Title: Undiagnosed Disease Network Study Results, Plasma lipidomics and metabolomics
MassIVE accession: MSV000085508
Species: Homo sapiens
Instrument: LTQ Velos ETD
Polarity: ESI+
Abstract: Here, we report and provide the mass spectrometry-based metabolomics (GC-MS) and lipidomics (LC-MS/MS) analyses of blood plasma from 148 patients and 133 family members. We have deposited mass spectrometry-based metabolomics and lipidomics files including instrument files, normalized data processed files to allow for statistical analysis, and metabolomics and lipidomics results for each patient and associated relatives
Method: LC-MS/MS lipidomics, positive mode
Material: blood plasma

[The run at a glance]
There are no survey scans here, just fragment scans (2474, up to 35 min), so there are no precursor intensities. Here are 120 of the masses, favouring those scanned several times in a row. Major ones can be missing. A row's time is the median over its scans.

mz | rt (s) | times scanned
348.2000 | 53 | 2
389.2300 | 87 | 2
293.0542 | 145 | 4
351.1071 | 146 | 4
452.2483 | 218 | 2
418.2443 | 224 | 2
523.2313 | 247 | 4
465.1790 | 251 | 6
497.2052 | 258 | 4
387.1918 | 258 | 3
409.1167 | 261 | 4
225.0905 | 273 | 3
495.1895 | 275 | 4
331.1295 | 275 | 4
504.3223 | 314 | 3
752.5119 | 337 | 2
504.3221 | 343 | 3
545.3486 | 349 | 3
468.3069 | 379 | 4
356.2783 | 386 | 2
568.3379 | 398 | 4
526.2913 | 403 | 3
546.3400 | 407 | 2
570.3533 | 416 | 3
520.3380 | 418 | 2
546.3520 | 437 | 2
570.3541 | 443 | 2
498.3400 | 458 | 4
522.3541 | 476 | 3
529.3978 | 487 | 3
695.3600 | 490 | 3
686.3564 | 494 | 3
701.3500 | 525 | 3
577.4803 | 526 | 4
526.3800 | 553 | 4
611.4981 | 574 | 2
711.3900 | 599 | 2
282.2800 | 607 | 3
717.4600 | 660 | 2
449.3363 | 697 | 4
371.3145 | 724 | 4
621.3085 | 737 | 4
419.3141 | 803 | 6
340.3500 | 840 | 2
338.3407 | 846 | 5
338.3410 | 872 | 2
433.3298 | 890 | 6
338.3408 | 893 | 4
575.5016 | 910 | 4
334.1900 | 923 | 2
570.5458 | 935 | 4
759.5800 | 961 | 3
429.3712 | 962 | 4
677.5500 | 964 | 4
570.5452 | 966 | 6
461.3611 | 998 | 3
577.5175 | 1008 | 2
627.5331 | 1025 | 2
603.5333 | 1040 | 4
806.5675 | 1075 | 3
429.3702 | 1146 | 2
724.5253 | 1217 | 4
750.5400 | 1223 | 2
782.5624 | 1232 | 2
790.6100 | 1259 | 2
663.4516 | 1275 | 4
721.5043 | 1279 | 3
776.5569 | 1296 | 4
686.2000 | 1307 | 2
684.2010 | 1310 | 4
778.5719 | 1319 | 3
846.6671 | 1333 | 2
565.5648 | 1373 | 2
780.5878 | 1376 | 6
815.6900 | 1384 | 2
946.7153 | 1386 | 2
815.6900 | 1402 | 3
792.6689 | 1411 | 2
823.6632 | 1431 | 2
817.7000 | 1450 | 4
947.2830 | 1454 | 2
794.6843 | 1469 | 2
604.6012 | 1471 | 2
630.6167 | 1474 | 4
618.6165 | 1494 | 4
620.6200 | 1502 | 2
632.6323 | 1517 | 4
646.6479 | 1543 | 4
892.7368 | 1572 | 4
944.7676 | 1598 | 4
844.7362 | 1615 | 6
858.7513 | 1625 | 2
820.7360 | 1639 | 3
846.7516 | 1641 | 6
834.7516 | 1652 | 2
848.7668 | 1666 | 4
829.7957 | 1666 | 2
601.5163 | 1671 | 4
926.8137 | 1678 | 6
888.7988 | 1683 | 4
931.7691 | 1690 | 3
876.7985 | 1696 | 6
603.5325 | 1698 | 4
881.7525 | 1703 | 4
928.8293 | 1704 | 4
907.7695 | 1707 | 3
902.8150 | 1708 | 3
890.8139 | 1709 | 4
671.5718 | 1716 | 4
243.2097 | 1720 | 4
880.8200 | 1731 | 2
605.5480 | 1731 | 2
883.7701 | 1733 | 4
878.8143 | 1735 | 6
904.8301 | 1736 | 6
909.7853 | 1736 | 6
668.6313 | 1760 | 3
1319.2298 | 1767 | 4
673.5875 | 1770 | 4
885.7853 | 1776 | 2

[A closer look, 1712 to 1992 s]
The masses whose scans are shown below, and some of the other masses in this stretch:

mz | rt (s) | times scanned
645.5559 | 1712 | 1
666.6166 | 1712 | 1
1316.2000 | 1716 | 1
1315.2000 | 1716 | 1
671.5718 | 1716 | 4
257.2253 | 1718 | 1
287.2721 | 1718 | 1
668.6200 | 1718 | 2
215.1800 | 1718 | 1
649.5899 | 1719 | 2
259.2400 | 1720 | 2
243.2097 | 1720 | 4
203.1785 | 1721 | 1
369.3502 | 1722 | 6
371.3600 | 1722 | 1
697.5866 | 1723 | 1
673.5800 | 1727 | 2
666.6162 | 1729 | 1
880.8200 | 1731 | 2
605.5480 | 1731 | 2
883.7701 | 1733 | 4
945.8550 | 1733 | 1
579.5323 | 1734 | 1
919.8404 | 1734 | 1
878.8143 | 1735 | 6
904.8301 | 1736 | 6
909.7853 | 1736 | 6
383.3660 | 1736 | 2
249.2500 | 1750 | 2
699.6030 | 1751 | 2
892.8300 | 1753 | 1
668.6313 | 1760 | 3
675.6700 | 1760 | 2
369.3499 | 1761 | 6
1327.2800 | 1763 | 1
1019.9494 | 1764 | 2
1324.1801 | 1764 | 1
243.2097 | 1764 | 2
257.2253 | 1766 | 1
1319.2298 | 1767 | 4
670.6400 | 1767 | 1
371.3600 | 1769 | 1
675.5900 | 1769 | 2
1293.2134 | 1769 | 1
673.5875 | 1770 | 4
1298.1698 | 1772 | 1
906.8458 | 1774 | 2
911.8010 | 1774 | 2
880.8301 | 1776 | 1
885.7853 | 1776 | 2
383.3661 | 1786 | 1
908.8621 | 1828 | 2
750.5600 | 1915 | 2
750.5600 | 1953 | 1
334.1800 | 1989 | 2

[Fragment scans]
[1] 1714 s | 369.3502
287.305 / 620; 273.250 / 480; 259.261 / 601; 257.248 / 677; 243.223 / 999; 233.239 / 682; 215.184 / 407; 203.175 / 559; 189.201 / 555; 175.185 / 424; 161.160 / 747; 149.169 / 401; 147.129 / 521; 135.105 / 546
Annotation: The ion is C27H45+. This scan alone may not settle the call. Much of the strong signal is not assigned to this ion.

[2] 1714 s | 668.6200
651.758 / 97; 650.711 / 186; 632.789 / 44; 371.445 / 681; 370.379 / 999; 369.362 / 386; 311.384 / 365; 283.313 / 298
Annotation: Ion formula probably C41H82NO5+. This scan alone may not settle the call.

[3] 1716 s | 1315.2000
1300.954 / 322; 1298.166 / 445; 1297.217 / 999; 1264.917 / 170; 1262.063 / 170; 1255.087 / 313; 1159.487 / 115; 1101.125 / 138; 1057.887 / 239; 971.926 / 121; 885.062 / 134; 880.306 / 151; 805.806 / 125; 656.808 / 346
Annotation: Ion formula probably C90H156NO4+. Another ion of the same compound would help confirm this. Much of the strong signal is not assigned to this ion.

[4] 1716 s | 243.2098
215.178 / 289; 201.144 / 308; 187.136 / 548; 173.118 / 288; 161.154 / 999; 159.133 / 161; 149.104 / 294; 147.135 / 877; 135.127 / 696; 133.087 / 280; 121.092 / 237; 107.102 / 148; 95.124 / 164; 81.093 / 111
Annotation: Precursor loses C2H4 to 215.178. The ion is C18H27+. This scan alone may not settle the call. Much of the strong signal is not assigned to this ion.

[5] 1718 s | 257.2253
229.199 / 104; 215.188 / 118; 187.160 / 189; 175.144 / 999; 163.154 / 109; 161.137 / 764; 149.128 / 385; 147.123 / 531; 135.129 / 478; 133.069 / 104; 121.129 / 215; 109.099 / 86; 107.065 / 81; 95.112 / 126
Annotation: The ion is C19H29+. This scan alone may not settle the call. Much of the strong signal is not assigned to this ion.

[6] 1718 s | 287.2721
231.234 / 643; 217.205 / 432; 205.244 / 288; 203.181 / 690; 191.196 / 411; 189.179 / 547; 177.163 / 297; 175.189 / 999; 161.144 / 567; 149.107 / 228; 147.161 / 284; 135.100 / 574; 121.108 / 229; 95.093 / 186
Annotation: The ion is C21H35+. This scan alone may not settle the call. Much of the strong signal is not assigned to this ion.

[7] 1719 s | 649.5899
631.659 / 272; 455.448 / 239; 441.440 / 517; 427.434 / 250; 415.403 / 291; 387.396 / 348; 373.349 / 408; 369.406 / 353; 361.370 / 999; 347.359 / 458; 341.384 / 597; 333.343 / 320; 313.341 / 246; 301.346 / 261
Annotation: Ion formula probably C45H77O2+. This scan alone may not settle the call. Much of the strong signal is not assigned to this ion.

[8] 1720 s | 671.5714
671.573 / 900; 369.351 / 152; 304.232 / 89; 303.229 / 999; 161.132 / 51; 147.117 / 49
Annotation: [M+Na]+ of C45H76O2. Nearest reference: CE 18:2; the fit is partial. The chain is known only by its carbons and double bonds. Class: cholesteryl ester.

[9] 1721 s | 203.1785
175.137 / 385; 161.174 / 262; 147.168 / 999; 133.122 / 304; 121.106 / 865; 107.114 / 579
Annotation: Ion formula probably C15H23+. This scan alone may not settle the call. Much of the strong signal is not assigned to this ion.

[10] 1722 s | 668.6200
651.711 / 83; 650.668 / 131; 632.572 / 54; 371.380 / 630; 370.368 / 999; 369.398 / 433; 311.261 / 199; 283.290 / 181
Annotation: Ion formula probably C41H82NO5+. This scan alone may not settle the call.

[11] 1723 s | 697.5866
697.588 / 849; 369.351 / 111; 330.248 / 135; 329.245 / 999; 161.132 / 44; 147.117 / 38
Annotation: C47H78NaO2+; most likely C47H78O2 as [M+Na]+. No structure assigned. Class: Steroids and steroid derivatives.

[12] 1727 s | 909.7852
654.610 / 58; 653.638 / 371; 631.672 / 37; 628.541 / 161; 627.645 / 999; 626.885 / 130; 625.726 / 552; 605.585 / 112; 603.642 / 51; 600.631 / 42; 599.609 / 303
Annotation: The ion is C57H106NaO6+. This scan alone may not settle the call.

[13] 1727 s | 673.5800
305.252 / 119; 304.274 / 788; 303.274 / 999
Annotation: Ion formula probably C45H76NaO2+. What was isolated is the M+2 isotope of that ion.

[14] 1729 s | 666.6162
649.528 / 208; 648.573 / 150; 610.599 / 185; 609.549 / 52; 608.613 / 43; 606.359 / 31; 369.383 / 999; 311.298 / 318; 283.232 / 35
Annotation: Ion formula probably C45H80NO2+. This scan alone may not settle the call. Much of the strong signal is not assigned to this ion.

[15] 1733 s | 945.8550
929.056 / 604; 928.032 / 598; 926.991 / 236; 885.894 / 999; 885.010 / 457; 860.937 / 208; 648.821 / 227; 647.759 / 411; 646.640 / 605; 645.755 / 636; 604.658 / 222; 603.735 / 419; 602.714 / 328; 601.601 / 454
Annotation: Ion formula probably C59H113N2O6+. Another ion of the same compound would help confirm this.

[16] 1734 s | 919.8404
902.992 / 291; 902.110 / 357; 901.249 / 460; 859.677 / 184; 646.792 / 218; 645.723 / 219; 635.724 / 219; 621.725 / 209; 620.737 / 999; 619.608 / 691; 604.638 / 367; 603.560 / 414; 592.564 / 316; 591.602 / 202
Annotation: The ion is C57H111N2O6+. Another ion of the same compound would help confirm this.

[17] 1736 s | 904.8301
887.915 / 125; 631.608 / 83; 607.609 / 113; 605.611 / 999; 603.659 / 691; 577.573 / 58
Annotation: Ion formula probably C57H110NO6+.

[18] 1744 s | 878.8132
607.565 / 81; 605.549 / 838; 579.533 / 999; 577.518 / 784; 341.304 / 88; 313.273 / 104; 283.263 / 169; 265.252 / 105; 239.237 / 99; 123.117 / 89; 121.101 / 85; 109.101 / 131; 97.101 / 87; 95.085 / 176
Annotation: Lipid: TG 52:1 (C55H104O6, [M+NH4]+). Only the total of carbons and double bonds is known.

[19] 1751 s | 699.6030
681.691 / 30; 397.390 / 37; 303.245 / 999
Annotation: The ion is C47H80NaO2+. This scan alone may not settle the call.

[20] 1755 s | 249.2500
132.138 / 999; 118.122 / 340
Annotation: Formula: undetermined. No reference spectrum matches.

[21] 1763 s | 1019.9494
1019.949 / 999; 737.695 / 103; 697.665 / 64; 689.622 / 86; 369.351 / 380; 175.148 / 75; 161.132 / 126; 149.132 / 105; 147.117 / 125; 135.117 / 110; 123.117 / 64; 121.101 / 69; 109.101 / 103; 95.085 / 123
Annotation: C72H123O2+; most likely C72H122O2 as [M+H]+. No structure assigned. This scan alone may not settle the call.
Chance of each structure for C72H122O2 [M+H]+: 0.25 CC(C)CCCC(C)C1CCC2C3CC=C4CC(CCCCCCCCC=CCCCCCCCC(=O)OC5CCC6(C)C(=CCC7C6CCC6(C)C(C(C)CCCC(C)C)CCC76)C5)CCC4(C)C3CCC12C; 0.75 not listed

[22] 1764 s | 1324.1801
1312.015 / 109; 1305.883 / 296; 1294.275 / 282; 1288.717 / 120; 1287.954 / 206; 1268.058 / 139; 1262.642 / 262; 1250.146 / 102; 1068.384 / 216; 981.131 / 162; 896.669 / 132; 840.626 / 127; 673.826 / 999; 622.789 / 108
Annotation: Ion formula probably C90H156NaO4+. Another ion of the same compound would help confirm this. Much of the strong signal is not assigned to this ion.

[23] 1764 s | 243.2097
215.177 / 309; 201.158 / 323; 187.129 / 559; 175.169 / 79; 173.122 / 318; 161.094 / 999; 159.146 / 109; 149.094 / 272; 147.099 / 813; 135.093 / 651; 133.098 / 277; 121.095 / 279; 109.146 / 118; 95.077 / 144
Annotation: The ion is C18H27+. This scan alone may not settle the call. Much of the strong signal is not assigned to this ion.

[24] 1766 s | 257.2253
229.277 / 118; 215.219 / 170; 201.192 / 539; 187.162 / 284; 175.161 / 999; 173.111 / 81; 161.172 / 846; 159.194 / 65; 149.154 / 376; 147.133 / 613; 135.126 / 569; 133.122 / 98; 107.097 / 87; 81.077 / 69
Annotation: The ion is C19H29+. This scan alone may not settle the call. Much of the strong signal is not assigned to this ion.

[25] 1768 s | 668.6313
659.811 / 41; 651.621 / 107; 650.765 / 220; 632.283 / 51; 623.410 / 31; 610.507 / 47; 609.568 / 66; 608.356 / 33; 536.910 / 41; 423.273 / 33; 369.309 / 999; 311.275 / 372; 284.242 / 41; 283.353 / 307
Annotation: Ion formula probably C45H82NO2+. This scan alone may not settle the call. Much of the strong signal is not assigned to this ion.

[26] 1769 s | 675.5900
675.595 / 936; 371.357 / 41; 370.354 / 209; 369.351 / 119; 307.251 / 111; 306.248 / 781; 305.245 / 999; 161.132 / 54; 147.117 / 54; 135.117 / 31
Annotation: Small ions: 161.132 C12H17+, 147.117 C11H15+. Formula: undetermined. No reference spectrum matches.

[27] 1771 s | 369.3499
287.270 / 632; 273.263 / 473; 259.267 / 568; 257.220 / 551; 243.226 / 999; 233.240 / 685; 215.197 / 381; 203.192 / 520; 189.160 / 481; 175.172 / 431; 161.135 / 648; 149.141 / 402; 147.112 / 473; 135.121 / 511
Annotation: Ion formula probably C27H45+. This scan alone may not settle the call. Much of the strong signal is not assigned to this ion.

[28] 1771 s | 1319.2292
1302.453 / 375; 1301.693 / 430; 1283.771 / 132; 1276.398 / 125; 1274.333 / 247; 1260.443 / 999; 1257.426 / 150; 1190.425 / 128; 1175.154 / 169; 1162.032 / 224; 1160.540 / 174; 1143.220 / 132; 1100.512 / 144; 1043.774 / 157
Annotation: Ion formula probably C90H160NO4+. Another ion of the same compound would help confirm this.

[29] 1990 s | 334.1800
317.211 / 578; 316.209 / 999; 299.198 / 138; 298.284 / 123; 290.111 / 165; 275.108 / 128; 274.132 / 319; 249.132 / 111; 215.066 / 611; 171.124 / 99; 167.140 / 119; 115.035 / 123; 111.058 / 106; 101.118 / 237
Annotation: Precursor loses C3H9N to 275.108. Formula: undetermined. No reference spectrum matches.

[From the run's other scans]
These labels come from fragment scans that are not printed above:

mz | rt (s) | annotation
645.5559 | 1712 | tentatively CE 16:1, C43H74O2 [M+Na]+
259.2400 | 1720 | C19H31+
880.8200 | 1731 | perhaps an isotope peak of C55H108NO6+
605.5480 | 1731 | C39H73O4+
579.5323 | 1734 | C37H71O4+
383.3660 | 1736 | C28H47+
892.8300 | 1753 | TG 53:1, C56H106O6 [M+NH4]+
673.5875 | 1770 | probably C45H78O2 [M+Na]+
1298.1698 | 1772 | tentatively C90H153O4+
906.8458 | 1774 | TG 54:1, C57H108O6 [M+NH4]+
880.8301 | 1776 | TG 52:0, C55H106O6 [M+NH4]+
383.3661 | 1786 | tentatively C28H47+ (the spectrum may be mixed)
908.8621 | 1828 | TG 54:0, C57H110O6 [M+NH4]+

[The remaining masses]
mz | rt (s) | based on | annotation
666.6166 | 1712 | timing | probably [M+NH4]+ of the molecule that gives 671.5718 (tentatively CE 18:2 or an isomer)
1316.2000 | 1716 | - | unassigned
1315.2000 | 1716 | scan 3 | tentatively C90H156NO4+ (the spectrum may be mixed)
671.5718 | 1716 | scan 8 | tentatively CE 18:2 or an isomer, C45H76O2 [M+Na]+
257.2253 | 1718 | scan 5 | probably C19H29+ (the spectrum may be mixed)
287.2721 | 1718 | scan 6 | probably C21H35+ (the spectrum may be mixed)
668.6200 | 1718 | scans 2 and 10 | tentatively C41H82NO5+
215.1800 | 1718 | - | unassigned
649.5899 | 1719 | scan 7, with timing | probably [M+H]+ of the molecule that gives 671.5718 (tentatively CE 18:2 or an isomer)
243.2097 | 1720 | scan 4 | probably C18H27+ (the spectrum may be mixed)
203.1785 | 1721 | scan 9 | tentatively C15H23+ (the spectrum may be mixed)
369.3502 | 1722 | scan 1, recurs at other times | probably C27H45+ (the spectrum may be mixed) (perhaps background, or a peak's tail)
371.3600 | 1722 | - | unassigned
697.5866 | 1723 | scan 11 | probably C47H78O2 [M+Na]+
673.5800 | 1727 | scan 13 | perhaps an isotope peak of C45H76NaO2+
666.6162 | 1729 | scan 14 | tentatively C45H80NO2+ (the spectrum may be mixed)
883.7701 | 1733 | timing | probably [M+Na]+ of the molecule that gives 878.8143 (TG 52:1)
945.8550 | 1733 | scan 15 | tentatively C59H113N2O6+
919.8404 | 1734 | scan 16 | probably C57H111N2O6+
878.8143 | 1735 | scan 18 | TG 52:1, C55H104O6 [M+NH4]+
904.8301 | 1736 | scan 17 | tentatively C57H110NO6+
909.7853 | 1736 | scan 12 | probably C57H106NaO6+
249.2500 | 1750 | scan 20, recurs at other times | unassigned (perhaps background, or a peak's tail)
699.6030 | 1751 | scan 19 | probably C47H80NaO2+
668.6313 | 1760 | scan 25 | tentatively C45H82NO2+ (the spectrum may be mixed)
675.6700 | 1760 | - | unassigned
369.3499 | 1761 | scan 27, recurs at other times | tentatively C27H45+ (the spectrum may be mixed) (perhaps background, or a peak's tail)
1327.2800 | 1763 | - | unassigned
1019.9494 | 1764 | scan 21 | probably C72H122O2 [M+H]+
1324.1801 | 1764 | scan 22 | tentatively C90H156NaO4+ (the spectrum may be mixed)
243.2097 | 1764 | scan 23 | probably C18H27+ (the spectrum may be mixed)
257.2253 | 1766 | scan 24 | probably C19H29+ (the spectrum may be mixed)
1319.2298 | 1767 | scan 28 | tentatively C90H160NO4+
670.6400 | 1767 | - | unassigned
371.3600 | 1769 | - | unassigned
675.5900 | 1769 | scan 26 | unassigned
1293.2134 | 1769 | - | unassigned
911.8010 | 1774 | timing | probably [M+Na]+ of the molecule that gives 906.8458 (TG 54:1)
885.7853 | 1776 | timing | probably [M+Na]+ of the molecule that gives 880.8301 (TG 52:0)
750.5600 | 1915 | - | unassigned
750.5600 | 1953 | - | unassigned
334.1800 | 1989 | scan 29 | unassigned

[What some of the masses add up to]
- At 1716 s, 3 masses probably come from one molecule, tentatively CE 18:2 or an isomer (C45H76O2): 671.5718 [M+Na]+, 649.5899 [M+H]+ and 666.6166 [M+NH4]+.
- At 1735 s, 2 masses probably come from one molecule, TG 52:1 (C55H104O6): 878.8143 [M+NH4]+ and 883.7701 [M+Na]+.
- At 1774 s, 2 masses probably come from one molecule, TG 54:1 (C57H108O6): 906.8458 [M+NH4]+ and 911.8010 [M+Na]+.
- At 1776 s, 2 masses probably come from one molecule, TG 52:0 (C55H106O6): 880.8301 [M+NH4]+ and 885.7853 [M+Na]+.